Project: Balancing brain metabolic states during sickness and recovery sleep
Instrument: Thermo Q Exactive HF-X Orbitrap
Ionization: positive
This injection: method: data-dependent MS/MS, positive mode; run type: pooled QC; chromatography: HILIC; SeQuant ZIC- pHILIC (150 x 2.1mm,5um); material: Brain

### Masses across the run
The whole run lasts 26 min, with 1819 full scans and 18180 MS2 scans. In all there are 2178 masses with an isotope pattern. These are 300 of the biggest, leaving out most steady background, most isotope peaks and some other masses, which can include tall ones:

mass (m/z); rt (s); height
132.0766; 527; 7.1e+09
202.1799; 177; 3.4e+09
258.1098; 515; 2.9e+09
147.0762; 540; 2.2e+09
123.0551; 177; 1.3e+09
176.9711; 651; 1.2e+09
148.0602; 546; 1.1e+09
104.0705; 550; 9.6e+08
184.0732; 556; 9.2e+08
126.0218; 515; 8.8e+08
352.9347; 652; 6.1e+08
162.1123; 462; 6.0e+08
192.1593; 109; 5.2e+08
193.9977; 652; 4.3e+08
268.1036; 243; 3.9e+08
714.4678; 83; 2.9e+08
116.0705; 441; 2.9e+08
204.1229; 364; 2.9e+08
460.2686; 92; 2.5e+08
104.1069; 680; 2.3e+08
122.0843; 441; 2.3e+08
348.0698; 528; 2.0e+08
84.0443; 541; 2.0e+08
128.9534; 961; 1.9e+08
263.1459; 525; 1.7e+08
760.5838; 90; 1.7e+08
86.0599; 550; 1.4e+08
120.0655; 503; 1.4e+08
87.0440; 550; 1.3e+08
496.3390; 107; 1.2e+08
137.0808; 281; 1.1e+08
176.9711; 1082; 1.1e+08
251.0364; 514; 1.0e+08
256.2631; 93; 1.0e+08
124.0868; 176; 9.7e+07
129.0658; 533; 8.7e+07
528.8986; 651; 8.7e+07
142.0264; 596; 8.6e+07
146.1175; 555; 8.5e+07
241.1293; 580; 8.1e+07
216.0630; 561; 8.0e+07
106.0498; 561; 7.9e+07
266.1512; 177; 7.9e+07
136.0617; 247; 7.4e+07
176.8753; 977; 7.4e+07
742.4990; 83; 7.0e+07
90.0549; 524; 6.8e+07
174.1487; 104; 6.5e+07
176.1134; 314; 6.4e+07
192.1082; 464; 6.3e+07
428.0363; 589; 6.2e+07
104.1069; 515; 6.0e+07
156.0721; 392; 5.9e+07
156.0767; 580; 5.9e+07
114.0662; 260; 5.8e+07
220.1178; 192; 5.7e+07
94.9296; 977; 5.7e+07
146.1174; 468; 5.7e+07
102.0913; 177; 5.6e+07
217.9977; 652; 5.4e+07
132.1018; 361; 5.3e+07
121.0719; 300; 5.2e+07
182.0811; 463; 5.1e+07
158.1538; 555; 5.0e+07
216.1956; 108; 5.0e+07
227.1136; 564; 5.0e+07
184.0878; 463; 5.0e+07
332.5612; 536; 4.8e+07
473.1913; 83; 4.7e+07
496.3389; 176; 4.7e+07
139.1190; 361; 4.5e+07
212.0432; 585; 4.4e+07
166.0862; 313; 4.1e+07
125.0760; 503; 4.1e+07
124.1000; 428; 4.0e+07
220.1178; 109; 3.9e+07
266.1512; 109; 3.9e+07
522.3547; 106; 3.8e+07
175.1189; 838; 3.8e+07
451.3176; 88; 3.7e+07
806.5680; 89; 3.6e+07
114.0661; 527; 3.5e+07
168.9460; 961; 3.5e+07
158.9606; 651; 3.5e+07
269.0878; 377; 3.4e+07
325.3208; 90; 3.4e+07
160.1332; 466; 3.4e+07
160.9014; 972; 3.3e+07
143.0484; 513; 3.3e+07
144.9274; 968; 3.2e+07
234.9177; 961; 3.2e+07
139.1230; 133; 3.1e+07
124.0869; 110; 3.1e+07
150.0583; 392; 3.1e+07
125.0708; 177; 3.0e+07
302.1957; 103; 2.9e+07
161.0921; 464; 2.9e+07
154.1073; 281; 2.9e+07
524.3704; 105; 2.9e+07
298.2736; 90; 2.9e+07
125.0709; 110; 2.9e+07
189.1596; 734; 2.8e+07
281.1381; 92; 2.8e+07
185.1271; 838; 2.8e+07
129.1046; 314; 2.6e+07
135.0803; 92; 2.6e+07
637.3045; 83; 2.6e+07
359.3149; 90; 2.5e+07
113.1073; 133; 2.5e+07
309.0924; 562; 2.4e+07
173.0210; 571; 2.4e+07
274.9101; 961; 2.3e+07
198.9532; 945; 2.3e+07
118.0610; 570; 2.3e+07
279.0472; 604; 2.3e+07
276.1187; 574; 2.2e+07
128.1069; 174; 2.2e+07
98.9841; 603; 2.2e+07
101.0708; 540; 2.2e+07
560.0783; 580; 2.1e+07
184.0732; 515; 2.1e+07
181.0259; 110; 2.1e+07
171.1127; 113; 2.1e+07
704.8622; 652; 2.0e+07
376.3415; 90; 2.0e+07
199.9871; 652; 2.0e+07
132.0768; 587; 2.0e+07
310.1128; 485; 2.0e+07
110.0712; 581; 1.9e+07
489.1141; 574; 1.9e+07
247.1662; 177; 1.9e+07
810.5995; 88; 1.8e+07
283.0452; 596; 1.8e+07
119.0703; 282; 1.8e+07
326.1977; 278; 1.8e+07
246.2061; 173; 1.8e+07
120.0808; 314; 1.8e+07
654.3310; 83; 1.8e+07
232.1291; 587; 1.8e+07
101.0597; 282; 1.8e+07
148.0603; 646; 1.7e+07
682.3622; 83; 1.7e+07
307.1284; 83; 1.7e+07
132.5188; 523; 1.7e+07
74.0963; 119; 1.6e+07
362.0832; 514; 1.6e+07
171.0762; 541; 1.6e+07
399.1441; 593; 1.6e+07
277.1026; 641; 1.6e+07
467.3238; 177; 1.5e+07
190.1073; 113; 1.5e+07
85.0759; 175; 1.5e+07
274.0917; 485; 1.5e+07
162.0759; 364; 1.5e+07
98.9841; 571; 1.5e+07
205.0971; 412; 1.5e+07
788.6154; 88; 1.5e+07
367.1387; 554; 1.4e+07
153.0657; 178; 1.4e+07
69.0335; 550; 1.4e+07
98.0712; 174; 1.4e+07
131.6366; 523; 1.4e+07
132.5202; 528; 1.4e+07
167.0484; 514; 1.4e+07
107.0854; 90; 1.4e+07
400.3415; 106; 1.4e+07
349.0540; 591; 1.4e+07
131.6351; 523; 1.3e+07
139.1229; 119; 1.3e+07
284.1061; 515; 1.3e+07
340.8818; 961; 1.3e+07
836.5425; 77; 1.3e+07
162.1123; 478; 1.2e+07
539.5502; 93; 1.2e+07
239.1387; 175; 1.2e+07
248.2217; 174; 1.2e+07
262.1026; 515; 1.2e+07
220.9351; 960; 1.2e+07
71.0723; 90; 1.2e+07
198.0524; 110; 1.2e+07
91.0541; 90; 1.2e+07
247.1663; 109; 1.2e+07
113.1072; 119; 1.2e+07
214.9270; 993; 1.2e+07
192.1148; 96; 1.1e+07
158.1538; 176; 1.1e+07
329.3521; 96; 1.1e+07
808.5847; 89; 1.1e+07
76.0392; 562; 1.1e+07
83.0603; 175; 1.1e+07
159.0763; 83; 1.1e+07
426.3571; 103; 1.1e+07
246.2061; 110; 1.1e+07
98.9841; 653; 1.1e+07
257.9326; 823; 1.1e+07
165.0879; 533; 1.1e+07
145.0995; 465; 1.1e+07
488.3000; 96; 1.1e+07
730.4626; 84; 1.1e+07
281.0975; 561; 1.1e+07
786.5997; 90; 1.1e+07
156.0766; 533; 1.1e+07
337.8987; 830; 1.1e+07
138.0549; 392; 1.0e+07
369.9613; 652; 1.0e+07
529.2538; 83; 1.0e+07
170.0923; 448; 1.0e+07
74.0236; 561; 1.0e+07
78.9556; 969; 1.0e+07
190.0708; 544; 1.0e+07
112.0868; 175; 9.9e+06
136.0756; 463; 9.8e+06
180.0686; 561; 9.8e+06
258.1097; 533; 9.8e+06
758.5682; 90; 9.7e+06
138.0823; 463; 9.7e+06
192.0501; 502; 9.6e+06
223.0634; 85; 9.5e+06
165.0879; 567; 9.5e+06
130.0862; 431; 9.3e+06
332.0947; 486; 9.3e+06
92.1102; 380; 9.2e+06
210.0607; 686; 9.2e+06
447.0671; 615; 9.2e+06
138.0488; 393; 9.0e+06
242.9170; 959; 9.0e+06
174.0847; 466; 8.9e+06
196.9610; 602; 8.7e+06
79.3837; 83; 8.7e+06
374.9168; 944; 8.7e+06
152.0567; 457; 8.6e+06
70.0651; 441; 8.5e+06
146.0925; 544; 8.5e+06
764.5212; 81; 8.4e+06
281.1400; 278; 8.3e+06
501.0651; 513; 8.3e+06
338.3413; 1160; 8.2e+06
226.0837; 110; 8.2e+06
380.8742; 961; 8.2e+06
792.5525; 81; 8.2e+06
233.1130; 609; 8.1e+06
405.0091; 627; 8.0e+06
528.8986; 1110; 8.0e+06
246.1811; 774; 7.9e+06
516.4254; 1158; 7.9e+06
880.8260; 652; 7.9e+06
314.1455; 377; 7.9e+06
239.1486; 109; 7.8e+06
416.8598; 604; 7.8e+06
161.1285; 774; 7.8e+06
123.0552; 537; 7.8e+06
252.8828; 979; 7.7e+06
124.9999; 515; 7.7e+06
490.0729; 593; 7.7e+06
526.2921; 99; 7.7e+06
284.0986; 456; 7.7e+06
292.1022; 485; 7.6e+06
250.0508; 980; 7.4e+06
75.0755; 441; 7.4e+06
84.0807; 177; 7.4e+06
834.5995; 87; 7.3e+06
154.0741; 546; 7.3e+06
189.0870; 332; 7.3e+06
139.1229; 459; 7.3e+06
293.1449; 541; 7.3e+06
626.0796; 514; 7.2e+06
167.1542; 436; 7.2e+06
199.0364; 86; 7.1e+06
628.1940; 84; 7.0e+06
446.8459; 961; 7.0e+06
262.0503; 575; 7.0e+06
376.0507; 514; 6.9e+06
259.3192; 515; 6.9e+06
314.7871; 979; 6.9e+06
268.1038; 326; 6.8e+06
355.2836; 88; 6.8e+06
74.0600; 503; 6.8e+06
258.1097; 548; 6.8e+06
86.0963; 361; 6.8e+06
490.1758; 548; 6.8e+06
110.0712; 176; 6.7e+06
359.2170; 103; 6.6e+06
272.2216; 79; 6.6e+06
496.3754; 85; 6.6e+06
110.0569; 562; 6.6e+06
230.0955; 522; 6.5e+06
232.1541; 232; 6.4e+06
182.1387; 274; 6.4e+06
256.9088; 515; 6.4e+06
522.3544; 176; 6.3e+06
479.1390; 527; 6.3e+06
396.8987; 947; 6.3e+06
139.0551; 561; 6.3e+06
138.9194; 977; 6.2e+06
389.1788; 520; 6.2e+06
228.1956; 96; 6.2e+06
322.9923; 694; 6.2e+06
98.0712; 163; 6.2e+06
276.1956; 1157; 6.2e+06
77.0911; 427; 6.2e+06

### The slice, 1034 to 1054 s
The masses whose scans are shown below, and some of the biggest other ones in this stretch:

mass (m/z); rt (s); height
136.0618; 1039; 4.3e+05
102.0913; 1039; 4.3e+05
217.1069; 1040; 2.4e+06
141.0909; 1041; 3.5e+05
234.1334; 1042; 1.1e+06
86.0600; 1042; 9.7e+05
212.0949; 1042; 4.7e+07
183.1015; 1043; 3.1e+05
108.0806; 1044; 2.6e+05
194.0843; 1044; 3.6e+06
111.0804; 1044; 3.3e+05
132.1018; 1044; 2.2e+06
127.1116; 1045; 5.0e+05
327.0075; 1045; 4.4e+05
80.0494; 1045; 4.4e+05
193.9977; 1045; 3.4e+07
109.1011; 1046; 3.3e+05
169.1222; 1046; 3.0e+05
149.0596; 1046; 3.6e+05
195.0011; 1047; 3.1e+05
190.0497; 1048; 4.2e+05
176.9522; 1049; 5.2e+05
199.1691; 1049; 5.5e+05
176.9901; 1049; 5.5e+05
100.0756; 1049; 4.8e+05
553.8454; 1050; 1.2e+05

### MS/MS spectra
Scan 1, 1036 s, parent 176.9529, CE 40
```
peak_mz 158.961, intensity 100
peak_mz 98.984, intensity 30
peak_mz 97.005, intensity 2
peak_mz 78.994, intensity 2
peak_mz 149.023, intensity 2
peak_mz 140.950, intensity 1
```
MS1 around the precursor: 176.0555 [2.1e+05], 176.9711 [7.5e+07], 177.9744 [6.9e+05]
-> Likely inorganic or metal-containing ion. (p = 0.80) The spectrum may be mixed.

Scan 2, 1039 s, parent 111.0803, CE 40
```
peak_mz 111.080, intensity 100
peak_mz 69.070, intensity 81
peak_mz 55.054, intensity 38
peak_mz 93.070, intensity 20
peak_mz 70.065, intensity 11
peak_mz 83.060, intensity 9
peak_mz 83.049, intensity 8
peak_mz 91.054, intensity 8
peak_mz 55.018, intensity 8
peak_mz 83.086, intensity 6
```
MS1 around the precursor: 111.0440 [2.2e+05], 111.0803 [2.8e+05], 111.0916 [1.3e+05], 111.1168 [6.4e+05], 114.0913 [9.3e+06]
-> Precursor loses C2H2O to 69.070. Low-mass fragments fit 93.070 C7H9+, 83.086 C6H11+, 83.060 C4H7N2+, 83.049 C5H7O+, 70.065 C4H8N+, 69.070 C5H9+, 55.054 C4H7+, 55.018 C3H3O+. The spectrum may be mixed.

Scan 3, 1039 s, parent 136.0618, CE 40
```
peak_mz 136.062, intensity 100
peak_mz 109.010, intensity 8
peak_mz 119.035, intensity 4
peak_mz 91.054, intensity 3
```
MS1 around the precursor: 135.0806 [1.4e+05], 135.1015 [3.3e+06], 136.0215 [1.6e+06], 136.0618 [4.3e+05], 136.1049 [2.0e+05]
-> Ion formula C5H6N5+; adduct and structure open. The spectrum may be mixed.

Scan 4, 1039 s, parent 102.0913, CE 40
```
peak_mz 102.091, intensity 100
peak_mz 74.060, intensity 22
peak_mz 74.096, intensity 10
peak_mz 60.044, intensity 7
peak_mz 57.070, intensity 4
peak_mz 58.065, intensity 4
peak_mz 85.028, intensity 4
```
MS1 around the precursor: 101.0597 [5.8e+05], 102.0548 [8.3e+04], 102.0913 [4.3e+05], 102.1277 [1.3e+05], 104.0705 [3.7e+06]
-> Ion formula C5H12NO+; adduct and structure open. (p = 1.00). Class: Carboxylic acids and derivatives.
Peak formulas, by exact mass:
- 57.070 = C4H9+ loss of CH3NO
- 58.065 = C3H8N+ loss of C2H4O
- 60.044 = C2H6NO+ loss of C3H6
- 74.060 = C3H8NO+ loss of C2H4
- 74.096 = C4H12N+ loss of CO
- 102.091 = C5H12NO+ (precursor)

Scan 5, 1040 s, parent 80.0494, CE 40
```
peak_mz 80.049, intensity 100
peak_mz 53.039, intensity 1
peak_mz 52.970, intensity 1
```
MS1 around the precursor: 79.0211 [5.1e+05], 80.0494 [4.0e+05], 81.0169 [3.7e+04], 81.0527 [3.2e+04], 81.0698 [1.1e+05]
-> Ion formula C5H6N+; adduct and structure open. Possibly formed in the source. (p = 0.98).
Peak formulas, by exact mass:
- 53.039 = C4H5+ loss of HCN
- 80.049 = C5H6N+ (precursor)

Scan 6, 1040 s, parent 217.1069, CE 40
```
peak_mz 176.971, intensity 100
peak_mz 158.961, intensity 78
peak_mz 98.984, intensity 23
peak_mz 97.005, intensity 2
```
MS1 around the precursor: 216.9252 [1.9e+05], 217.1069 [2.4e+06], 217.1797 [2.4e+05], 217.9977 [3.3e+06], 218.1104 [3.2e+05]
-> Likely inorganic or metal-containing ion. (p = 0.80)

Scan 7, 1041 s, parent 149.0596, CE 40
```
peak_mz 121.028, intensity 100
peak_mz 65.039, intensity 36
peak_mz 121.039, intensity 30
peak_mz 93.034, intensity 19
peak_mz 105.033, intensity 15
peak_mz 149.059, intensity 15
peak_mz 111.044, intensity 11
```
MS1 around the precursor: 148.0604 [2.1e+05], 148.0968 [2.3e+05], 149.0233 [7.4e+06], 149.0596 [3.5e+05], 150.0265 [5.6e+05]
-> Ion formula C9H9O2+; adduct and structure open. (p = 1.00).
Peak formulas, by exact mass:
- 65.039 = C5H5+ loss of C4H4O2
- 93.034 = C6H5O+ loss of C3H4O
- 105.033 = C7H5O+ loss of C2H4O
- 111.044 = C6H7O2+ loss of C3H2
- 121.028 = C7H5O2+ loss of C2H4
- 149.059 = C9H9O2+ (precursor)
Chance of each structure for C9H10O3 [M+H-H2O]+:
- Ethyl salicylate, CCOC(=O)c1ccccc1O, p=20%
- 2-Ethoxybenzoic acid, CCOc1ccccc1C(=O)O, p=3%
- something else, p=77%

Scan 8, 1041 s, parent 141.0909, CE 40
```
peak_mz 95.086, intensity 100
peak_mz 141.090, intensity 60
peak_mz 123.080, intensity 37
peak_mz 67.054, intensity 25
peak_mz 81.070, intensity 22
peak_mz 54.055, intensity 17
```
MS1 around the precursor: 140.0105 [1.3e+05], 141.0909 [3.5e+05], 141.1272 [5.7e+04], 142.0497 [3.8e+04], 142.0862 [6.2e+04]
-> Likely formula C8H12O2 ([M+H]+, ion C8H13O2+). (p = 0.89).
Peak formulas, by exact mass:
- 67.054 = C5H7+ loss of C3H6O2
- 81.070 = C6H9+ loss of C2H4O2
- 95.086 = C7H11+ loss of CH2O2
- 123.080 = C8H11O+ loss of H2O
- 141.090 = C8H13O2+ (precursor)

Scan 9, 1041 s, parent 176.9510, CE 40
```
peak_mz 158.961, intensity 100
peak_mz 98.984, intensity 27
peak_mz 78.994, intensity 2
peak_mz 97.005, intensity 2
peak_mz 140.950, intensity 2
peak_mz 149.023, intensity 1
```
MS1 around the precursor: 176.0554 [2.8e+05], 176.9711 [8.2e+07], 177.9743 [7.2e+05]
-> Likely inorganic or metal-containing ion. (p = 0.80) The spectrum may be mixed.

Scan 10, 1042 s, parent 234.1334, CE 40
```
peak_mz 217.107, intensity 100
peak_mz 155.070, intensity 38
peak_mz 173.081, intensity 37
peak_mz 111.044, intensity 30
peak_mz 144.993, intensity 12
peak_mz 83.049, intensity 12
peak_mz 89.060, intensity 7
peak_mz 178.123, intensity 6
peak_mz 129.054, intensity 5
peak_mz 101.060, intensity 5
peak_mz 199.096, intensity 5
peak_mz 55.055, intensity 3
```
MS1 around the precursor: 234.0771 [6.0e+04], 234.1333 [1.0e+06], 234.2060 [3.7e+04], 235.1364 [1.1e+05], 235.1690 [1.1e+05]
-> Ion formula C10H20NO5+; adduct and structure open. (p = 1.00).
Peak formulas, by exact mass:
- 83.049 = C5H7O+
- 89.060 = C4H9O2+
- 101.060 = C5H9O2+
- 111.044 = C6H7O2+
- 129.054 = C6H9O3+
- 155.070 = C8H11O3+
- 173.081 = C8H13O4+ loss of C2H7NO
- 199.096 = C10H15O4+ loss of H2O + NH3
- 217.107 = C10H17O5+ loss of NH3

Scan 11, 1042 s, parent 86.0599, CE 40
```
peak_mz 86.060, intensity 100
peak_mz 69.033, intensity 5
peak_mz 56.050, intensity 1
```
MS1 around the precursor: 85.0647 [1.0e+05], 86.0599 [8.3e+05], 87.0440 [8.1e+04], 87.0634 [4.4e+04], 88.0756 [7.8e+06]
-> Likely formula C4H7NO ([M+H]+, ion C4H8NO+). (p = 0.87).
Peak formulas, by exact mass:
- 56.050 = C3H6N+ loss of CH2O
- 69.033 = C4H5O+ loss of NH3
- 86.060 = C4H8NO+ (precursor)
Chance of each structure:
- 2-Pyrrolidinone, OC1=NCCC1 as [M+H]+, p=15%
- gamma-Aminobutyric acid, NCCCC(=O)O as [M+H-H2O]+, p=7%
- something else, p=78%

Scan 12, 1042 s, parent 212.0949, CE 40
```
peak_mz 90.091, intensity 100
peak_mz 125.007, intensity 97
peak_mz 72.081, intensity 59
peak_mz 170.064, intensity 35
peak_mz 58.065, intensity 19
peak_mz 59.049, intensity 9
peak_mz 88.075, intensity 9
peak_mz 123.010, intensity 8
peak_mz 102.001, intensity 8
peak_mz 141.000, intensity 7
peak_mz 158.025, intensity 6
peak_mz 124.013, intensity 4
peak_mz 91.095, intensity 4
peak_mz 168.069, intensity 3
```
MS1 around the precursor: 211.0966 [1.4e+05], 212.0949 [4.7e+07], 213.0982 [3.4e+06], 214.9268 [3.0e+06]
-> Likely formula C7H17NO4S ([M+H]+, ion C7H18NO4S+). (p = 0.74).
Peak formulas, by exact mass:
- 58.065 = C3H8N+
- 59.049 = C3H7O+
- 72.081 = C4H10N+
- 88.075 = C4H10NO+
- 90.091 = C4H12NO+
- 102.001 = C3H4NOS+
- 123.010 = C3H7O3S+ loss of C4H11NO
Chance of each structure for C7H17NO4S [M+H]+:
- C[N+](C)(CCO)CCCS(=O)(=O)[O-], p=34%
- CCN(CCO)CCCS(=O)(=O)O (in silico), p=4%
- something else, p=62%

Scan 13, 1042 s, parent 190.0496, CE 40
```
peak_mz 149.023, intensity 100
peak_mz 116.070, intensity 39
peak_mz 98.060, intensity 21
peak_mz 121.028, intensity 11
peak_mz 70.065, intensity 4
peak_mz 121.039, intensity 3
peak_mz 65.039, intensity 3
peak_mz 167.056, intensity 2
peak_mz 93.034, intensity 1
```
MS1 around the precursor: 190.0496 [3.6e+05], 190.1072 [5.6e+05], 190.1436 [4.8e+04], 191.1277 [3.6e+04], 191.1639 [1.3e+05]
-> Tentative composition C10H8NO3+. (p = 0.86) The spectrum may be mixed.
Peak formulas, by exact mass:
- 121.028 = C7H5O2+ loss of C3H3NO
- 149.023 = C8H5O3+ loss of C2H3N

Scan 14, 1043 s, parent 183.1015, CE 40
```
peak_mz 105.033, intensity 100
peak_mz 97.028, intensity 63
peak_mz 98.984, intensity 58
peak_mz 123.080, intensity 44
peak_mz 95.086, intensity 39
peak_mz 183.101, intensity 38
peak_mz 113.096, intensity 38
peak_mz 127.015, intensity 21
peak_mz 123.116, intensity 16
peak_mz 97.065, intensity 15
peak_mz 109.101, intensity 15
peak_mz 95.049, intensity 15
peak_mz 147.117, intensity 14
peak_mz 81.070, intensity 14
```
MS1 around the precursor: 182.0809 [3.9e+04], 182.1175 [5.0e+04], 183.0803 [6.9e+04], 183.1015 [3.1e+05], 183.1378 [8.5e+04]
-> Ion formula C10H15O3+; adduct and structure open. (p = 1.00).
Peak formulas, by exact mass:
- 81.070 = C6H9+
- 95.049 = C6H7O+ loss of C4H8O2
- 95.086 = C7H11+ loss of C3H4O3
- 97.028 = C5H5O2+ loss of C5H10O
- 97.065 = C6H9O+ loss of C4H6O2
- 105.033 = C7H5O+
- 109.101 = C8H13+ loss of C2H2O3
- 113.096 = C7H13O+ loss of C3H2O2
- 123.080 = C8H11O+ loss of C2H4O2
- 183.101 = C10H15O3+ (precursor)

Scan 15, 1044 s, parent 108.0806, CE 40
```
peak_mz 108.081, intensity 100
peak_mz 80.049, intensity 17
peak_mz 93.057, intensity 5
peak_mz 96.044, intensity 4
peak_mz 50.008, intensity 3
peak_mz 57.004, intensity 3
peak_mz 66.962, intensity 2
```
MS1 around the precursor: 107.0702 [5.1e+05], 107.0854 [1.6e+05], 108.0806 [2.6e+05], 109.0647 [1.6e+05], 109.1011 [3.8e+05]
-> Tentative composition C7H10N+. This ion alone may not settle the call. (p = 0.79).
Peak formulas, by exact mass:
- 80.049 = C5H6N+ loss of C2H4
- 93.057 = C6H7N+•
- 108.081 = C7H10N+ (precursor)

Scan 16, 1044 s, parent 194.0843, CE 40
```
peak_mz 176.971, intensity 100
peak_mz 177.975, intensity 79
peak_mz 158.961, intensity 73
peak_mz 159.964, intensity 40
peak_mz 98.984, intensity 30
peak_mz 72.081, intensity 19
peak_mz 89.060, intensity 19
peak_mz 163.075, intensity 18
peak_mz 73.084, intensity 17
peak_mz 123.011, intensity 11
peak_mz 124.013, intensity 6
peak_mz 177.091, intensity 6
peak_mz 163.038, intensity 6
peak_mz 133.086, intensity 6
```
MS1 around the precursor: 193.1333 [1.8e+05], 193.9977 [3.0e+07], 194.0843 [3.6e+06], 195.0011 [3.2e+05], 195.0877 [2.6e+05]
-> Ion formula C7H16NO3S+; adduct and structure open. This ion alone may not settle the call. Much of the strong signal is not assigned to this ion. The spectrum may be mixed.

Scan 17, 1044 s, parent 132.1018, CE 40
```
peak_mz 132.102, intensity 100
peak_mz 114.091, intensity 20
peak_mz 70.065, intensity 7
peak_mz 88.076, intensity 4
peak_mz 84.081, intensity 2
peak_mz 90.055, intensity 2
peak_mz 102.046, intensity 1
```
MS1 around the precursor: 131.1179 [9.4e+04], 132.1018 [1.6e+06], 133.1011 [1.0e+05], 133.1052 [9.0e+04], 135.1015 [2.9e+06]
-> [M+H]+ of C6H13NO2; a weak lead is 4-(2-Hydroxyethyl)morpholine, OCCN1CCOCC1 or something close to it. (p = 0.54).
Peak formulas, by exact mass:
- 70.065 = C4H8N+ loss of C2H6O2
- 84.081 = C5H10N+ loss of CH4O2
- 88.076 = C4H10NO+ loss of C2H4O
- 90.055 = C3H8NO2+ loss of C3H6
- 114.091 = C6H12NO+ loss of H2O
- 132.102 = C6H14NO2+ (precursor)

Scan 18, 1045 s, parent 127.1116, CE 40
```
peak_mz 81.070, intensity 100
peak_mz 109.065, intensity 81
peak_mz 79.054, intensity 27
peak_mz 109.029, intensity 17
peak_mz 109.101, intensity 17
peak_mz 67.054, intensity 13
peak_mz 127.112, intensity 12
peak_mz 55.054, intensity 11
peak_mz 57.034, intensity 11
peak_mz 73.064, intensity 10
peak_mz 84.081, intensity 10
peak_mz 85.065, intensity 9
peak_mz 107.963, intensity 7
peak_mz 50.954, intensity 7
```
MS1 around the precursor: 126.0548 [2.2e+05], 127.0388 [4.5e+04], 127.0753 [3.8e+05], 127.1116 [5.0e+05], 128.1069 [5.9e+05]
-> Ion formula C8H15O+; adduct and structure open. (p = 1.00).
Peak formulas, by exact mass:
- 55.054 = C4H7+ loss of C4H8O
- 57.034 = C3H5O+ loss of C5H10
- 67.054 = C5H7+ loss of C3H8O
- 73.064 = C4H9O+ loss of C4H6
- 79.054 = C6H7+
- 81.070 = C6H9+ loss of C2H6O
- 85.065 = C5H9O+ loss of C3H6
- 109.101 = C8H13+ loss of H2O
- 127.112 = C8H15O+ (precursor)

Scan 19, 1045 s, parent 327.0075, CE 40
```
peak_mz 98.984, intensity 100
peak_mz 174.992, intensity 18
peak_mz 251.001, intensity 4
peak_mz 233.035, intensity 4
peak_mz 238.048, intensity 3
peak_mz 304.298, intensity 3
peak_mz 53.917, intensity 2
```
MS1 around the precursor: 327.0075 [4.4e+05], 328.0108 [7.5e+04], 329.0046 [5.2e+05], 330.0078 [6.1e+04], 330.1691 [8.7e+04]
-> Tentative composition C9H19Cl3O4P+. (p = 0.88) Class: Organic phosphoric acids and derivatives.

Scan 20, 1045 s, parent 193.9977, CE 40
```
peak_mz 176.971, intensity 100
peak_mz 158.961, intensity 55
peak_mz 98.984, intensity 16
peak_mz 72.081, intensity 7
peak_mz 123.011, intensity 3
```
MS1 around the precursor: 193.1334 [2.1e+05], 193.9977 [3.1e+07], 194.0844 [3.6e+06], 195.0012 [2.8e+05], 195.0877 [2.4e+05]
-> [M+NH4]+ of CH6O6P2, probably Medronic acid, O=P(O)(O)CP(=O)(O)O. (p = 0.80). Class: Organic phosphonic acids and derivatives.
Peak formulas, by exact mass:
- 158.961 = CH5O5P2+ loss of H2O + NH3
- 176.971 = CH7O6P2+ loss of NH3
Chance of each structure for CH6O6P2 [M+NH4]+:
- Medronic acid, O=P(O)(O)CP(=O)(O)O, p=80%
- something else, p=20%

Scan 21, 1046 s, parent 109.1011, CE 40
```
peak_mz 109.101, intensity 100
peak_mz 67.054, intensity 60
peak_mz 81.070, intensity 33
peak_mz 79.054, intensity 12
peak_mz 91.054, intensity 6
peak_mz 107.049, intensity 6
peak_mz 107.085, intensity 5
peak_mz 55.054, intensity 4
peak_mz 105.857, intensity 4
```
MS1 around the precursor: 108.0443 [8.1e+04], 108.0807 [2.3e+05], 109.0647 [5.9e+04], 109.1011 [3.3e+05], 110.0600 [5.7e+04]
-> Ion formula C8H13+; adduct and structure open. (p = 1.00).
Peak formulas, by exact mass:
- 55.054 = C4H7+ loss of C4H6
- 67.054 = C5H7+ loss of C3H6
- 79.054 = C6H7+ loss of C2H6
- 81.070 = C6H9+ loss of C2H4
- 109.101 = C8H13+ (precursor)

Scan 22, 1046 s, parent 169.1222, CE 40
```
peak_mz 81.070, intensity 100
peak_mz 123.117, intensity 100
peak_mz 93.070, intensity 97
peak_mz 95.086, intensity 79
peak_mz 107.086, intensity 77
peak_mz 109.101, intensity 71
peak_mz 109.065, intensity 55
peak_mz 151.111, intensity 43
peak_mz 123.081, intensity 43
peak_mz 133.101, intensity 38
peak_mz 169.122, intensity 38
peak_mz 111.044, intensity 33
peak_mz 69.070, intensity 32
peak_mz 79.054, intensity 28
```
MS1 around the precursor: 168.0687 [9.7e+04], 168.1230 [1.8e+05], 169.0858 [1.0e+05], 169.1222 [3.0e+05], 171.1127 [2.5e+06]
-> Likely formula C10H16O2 ([M+H]+, ion C10H17O2+). (p = 0.94).
Peak formulas, by exact mass:
- 69.070 = C5H9+
- 79.054 = C6H7+ loss of C4H10O2
- 81.070 = C6H9+ loss of C4H8O2
- 93.070 = C7H9+ loss of C3H8O2
- 95.086 = C7H11+ loss of C3H6O2
- 107.086 = C8H11+ loss of C2H6O2
- 109.065 = C7H9O+ loss of C3H8O
- 109.101 = C8H13+ loss of C2H4O2
- 111.044 = C6H7O2+ loss of C4H10
- 123.081 = C8H11O+ loss of C2H6O
- 123.117 = C9H15+ loss of CH2O2
- 133.101 = C10H13+ loss of 2 H2O
- 151.111 = C10H15O+ loss of H2O
- 169.122 = C10H17O2+ (precursor)

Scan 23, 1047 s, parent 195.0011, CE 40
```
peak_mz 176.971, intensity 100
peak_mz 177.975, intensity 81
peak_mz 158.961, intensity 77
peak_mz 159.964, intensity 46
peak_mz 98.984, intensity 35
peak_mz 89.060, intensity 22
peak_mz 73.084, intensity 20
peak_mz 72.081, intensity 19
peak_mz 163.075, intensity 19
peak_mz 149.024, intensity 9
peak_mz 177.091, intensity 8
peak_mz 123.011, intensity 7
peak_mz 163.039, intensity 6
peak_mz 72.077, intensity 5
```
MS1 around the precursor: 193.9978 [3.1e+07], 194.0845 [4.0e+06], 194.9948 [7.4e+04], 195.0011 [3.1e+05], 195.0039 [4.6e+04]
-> Ion formula CH10NO6P2+; adduct and structure open. What was isolated is the M+1 isotope of that ion. The spectrum may be mixed.

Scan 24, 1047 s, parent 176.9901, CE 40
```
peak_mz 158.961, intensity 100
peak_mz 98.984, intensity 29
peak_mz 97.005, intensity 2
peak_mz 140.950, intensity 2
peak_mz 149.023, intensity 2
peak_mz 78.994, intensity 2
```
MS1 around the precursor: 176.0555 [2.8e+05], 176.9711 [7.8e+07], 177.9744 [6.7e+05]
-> Likely inorganic or metal-containing ion. (p = 0.80) The spectrum may be mixed.

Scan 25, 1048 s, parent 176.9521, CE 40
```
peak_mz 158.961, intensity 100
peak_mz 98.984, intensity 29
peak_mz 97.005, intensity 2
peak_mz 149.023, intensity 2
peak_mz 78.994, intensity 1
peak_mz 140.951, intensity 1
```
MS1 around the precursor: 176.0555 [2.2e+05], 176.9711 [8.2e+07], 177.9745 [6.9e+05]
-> Likely inorganic or metal-containing ion. (p = 0.80) The spectrum may be mixed.

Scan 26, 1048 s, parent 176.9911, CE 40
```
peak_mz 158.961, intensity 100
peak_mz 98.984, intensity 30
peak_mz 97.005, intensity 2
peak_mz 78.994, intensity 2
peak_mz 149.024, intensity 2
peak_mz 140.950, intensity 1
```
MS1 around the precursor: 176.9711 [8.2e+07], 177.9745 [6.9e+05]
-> Likely inorganic or metal-containing ion. (p = 0.80) The spectrum may be mixed.

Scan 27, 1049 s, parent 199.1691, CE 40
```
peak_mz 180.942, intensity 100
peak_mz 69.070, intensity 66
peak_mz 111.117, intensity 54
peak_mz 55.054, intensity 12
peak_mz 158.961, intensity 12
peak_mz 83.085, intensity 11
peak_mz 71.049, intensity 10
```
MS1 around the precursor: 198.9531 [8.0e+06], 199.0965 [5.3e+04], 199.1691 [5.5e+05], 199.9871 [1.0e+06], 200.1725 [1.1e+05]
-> Ion formula C12H23O2+; adduct and structure open. (p = 0.97) The spectrum may be mixed.
Peak formulas, by exact mass:
- 55.054 = C4H7+
- 69.070 = C5H9+
- 71.049 = C4H7O+
- 83.085 = C6H11+
- 111.117 = C8H15+ loss of C4H8O2

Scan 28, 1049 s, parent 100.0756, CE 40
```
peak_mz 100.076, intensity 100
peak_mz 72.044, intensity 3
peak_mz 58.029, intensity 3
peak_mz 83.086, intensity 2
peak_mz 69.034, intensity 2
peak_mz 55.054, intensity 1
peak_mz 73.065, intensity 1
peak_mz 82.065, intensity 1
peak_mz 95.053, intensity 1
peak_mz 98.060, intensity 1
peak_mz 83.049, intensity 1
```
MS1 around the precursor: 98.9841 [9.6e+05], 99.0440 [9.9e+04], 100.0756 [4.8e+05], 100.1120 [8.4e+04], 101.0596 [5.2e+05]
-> Likely formula C5H9NO ([M+H]+, ion C5H10NO+). (p = 0.84).
Peak formulas, by exact mass:
- 55.054 = C4H7+ loss of CH3NO
- 58.029 = C2H4NO+ loss of C3H6
- 69.034 = C4H5O+ loss of CH5N
- 72.044 = C3H6NO+ loss of C2H4
- 73.065 = C4H9O+ loss of HCN
- 82.065 = C5H8N+ loss of H2O
- 83.049 = C5H7O+ loss of NH3
- 100.076 = C5H10NO+ (precursor)
Chance of each structure for C5H9NO [M+H]+:
- Butyl isocyanate, CCCCN=C=O, p=8%
- 4-ethylazetidin-2-one, CCC1CC(=O)N1, p=7%
- something else, p=85%

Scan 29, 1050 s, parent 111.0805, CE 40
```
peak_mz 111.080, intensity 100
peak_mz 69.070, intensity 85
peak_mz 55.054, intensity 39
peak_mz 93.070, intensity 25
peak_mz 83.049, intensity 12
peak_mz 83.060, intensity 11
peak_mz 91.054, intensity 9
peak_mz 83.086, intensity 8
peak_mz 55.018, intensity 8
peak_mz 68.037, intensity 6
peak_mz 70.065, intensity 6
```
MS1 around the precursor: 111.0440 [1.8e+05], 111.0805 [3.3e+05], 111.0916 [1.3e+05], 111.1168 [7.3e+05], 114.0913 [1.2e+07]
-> Ion formula C7H11O+; adduct and structure open. (p = 1.00).
Peak formulas, by exact mass:
- 55.018 = C3H3O+ loss of C4H8
- 55.054 = C4H7+ loss of C3H4O
- 69.070 = C5H9+ loss of C2H2O
- 83.049 = C5H7O+ loss of C2H4
- 83.086 = C6H11+ loss of CO
- 93.070 = C7H9+ loss of H2O
- 111.080 = C7H11O+ (precursor)

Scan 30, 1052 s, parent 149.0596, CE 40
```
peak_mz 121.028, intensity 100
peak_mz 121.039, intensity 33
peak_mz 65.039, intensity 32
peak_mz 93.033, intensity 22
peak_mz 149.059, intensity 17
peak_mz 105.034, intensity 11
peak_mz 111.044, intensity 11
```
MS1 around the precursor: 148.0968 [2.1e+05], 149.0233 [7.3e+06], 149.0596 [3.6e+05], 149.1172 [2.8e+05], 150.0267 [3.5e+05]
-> Ion formula C9H9O2+; adduct and structure open. (p = 1.00).
Peak formulas, by exact mass:
- 65.039 = C5H5+ loss of C4H4O2
- 93.033 = C6H5O+ loss of C3H4O
- 105.034 = C7H5O+ loss of C2H4O
- 111.044 = C6H7O2+ loss of C3H2
- 121.028 = C7H5O2+ loss of C2H4
- 149.059 = C9H9O2+ (precursor)
Chance of each structure for C9H10O3 [M+H-H2O]+:
- Ethyl salicylate, CCOC(=O)c1ccccc1O, p=20%
- 2-Ethoxybenzoic acid, CCOc1ccccc1C(=O)O, p=3%
- something else, p=77%

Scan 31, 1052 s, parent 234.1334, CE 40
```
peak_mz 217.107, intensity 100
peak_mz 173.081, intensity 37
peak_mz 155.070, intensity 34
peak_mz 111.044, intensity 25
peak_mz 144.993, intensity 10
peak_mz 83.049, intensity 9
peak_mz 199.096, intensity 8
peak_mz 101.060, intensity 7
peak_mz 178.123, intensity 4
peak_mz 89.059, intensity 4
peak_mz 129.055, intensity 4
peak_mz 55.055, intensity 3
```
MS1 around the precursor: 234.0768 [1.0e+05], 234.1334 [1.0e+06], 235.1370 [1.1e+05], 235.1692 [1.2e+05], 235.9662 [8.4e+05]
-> Ion formula C10H20NO5+; adduct and structure open. (p = 1.00).
Peak formulas, by exact mass:
- 83.049 = C5H7O+
- 101.060 = C5H9O2+
- 111.044 = C6H7O2+
- 155.070 = C8H11O3+
- 173.081 = C8H13O4+ loss of C2H7NO
- 199.096 = C10H15O4+ loss of H2O + NH3
- 217.107 = C10H17O5+ loss of NH3

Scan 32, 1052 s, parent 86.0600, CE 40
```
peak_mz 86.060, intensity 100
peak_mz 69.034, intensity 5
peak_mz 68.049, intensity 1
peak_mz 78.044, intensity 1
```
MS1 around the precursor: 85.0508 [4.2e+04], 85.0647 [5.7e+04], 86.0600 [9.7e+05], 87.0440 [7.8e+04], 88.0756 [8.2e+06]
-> Ion formula C4H8NO+; adduct and structure open. (p = 0.99).
Peak formulas, by exact mass:
- 68.049 = C4H6N+ loss of H2O
- 69.034 = C4H5O+ loss of NH3
- 86.060 = C4H8NO+ (precursor)
Chance of each structure for C4H7NO [M+H]+:
- crotonoamide, CC=CC(N)=O, p=14%
- Methacrylamide, C=C(C)C(N)=O, p=7%
- cyclopropanecarboxamide, NC(=O)C1CC1, p=5%
- something else, p=74%

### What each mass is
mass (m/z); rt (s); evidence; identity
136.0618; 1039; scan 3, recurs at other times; probably C5H6N5+ (the spectrum may be mixed) (perhaps background, or a peak's tail)
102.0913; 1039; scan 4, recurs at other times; C5H12NO+ (perhaps background, or a peak's tail)
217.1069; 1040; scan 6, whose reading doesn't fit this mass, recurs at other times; unknown (perhaps background, or a peak's tail)
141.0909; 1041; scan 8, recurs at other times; probably C8H12O2 [M+H]+ (perhaps background, or a peak's tail)
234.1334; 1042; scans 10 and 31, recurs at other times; C10H20NO5+ (perhaps background, or a peak's tail)
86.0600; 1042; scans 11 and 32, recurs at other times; probably C4H7NO [M+H]+ (perhaps background, or a peak's tail)
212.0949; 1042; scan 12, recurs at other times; probably C7H17NO4S [M+H]+ (perhaps background, or a peak's tail)
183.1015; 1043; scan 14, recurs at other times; C10H15O3+ (perhaps background, or a peak's tail)
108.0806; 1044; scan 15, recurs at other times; tentatively C7H10N+ (perhaps background, or a peak's tail)
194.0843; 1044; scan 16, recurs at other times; probably C7H16NO3S+ (the spectrum may be mixed) (perhaps background, or a peak's tail)
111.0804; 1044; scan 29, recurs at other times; C7H11O+ (perhaps background, or a peak's tail)
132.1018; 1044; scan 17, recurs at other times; tentatively 4-(2-Hydroxyethyl)morpholine or an isomer, C6H13NO2 [M+H]+, usually a lab contaminant (perhaps background, or a peak's tail)
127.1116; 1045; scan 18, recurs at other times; C8H15O+ (perhaps background, or a peak's tail)
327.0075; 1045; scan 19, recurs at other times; tentatively C9H19Cl3O4P+ (perhaps background, or a peak's tail)
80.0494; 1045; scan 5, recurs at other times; probably C5H6N+ (perhaps background, or a peak's tail)
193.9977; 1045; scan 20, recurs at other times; likely Medronic acid, CH6O6P2 [M+NH4]+ (perhaps background, or a peak's tail)
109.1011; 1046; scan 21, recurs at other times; C8H13+ (perhaps background, or a peak's tail)
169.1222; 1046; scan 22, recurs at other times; probably C10H16O2 [M+H]+ (perhaps background, or a peak's tail)
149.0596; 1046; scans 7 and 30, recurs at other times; C9H9O2+ (perhaps background, or a peak's tail)
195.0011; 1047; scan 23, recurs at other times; perhaps an isotope peak of CH10NO6P2+ (perhaps background, or a peak's tail)
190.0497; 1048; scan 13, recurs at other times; tentatively C10H8NO3+ (the spectrum may be mixed) (perhaps background, or a peak's tail)
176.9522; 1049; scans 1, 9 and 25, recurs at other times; probably an inorganic or metal-containing ion (perhaps background, or a peak's tail)
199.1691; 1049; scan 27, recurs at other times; C12H23O2+ (the spectrum may be mixed) (perhaps background, or a peak's tail)
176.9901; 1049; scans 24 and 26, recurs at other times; probably an inorganic or metal-containing ion (perhaps background, or a peak's tail)
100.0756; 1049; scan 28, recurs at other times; probably C5H9NO [M+H]+ (perhaps background, or a peak's tail)
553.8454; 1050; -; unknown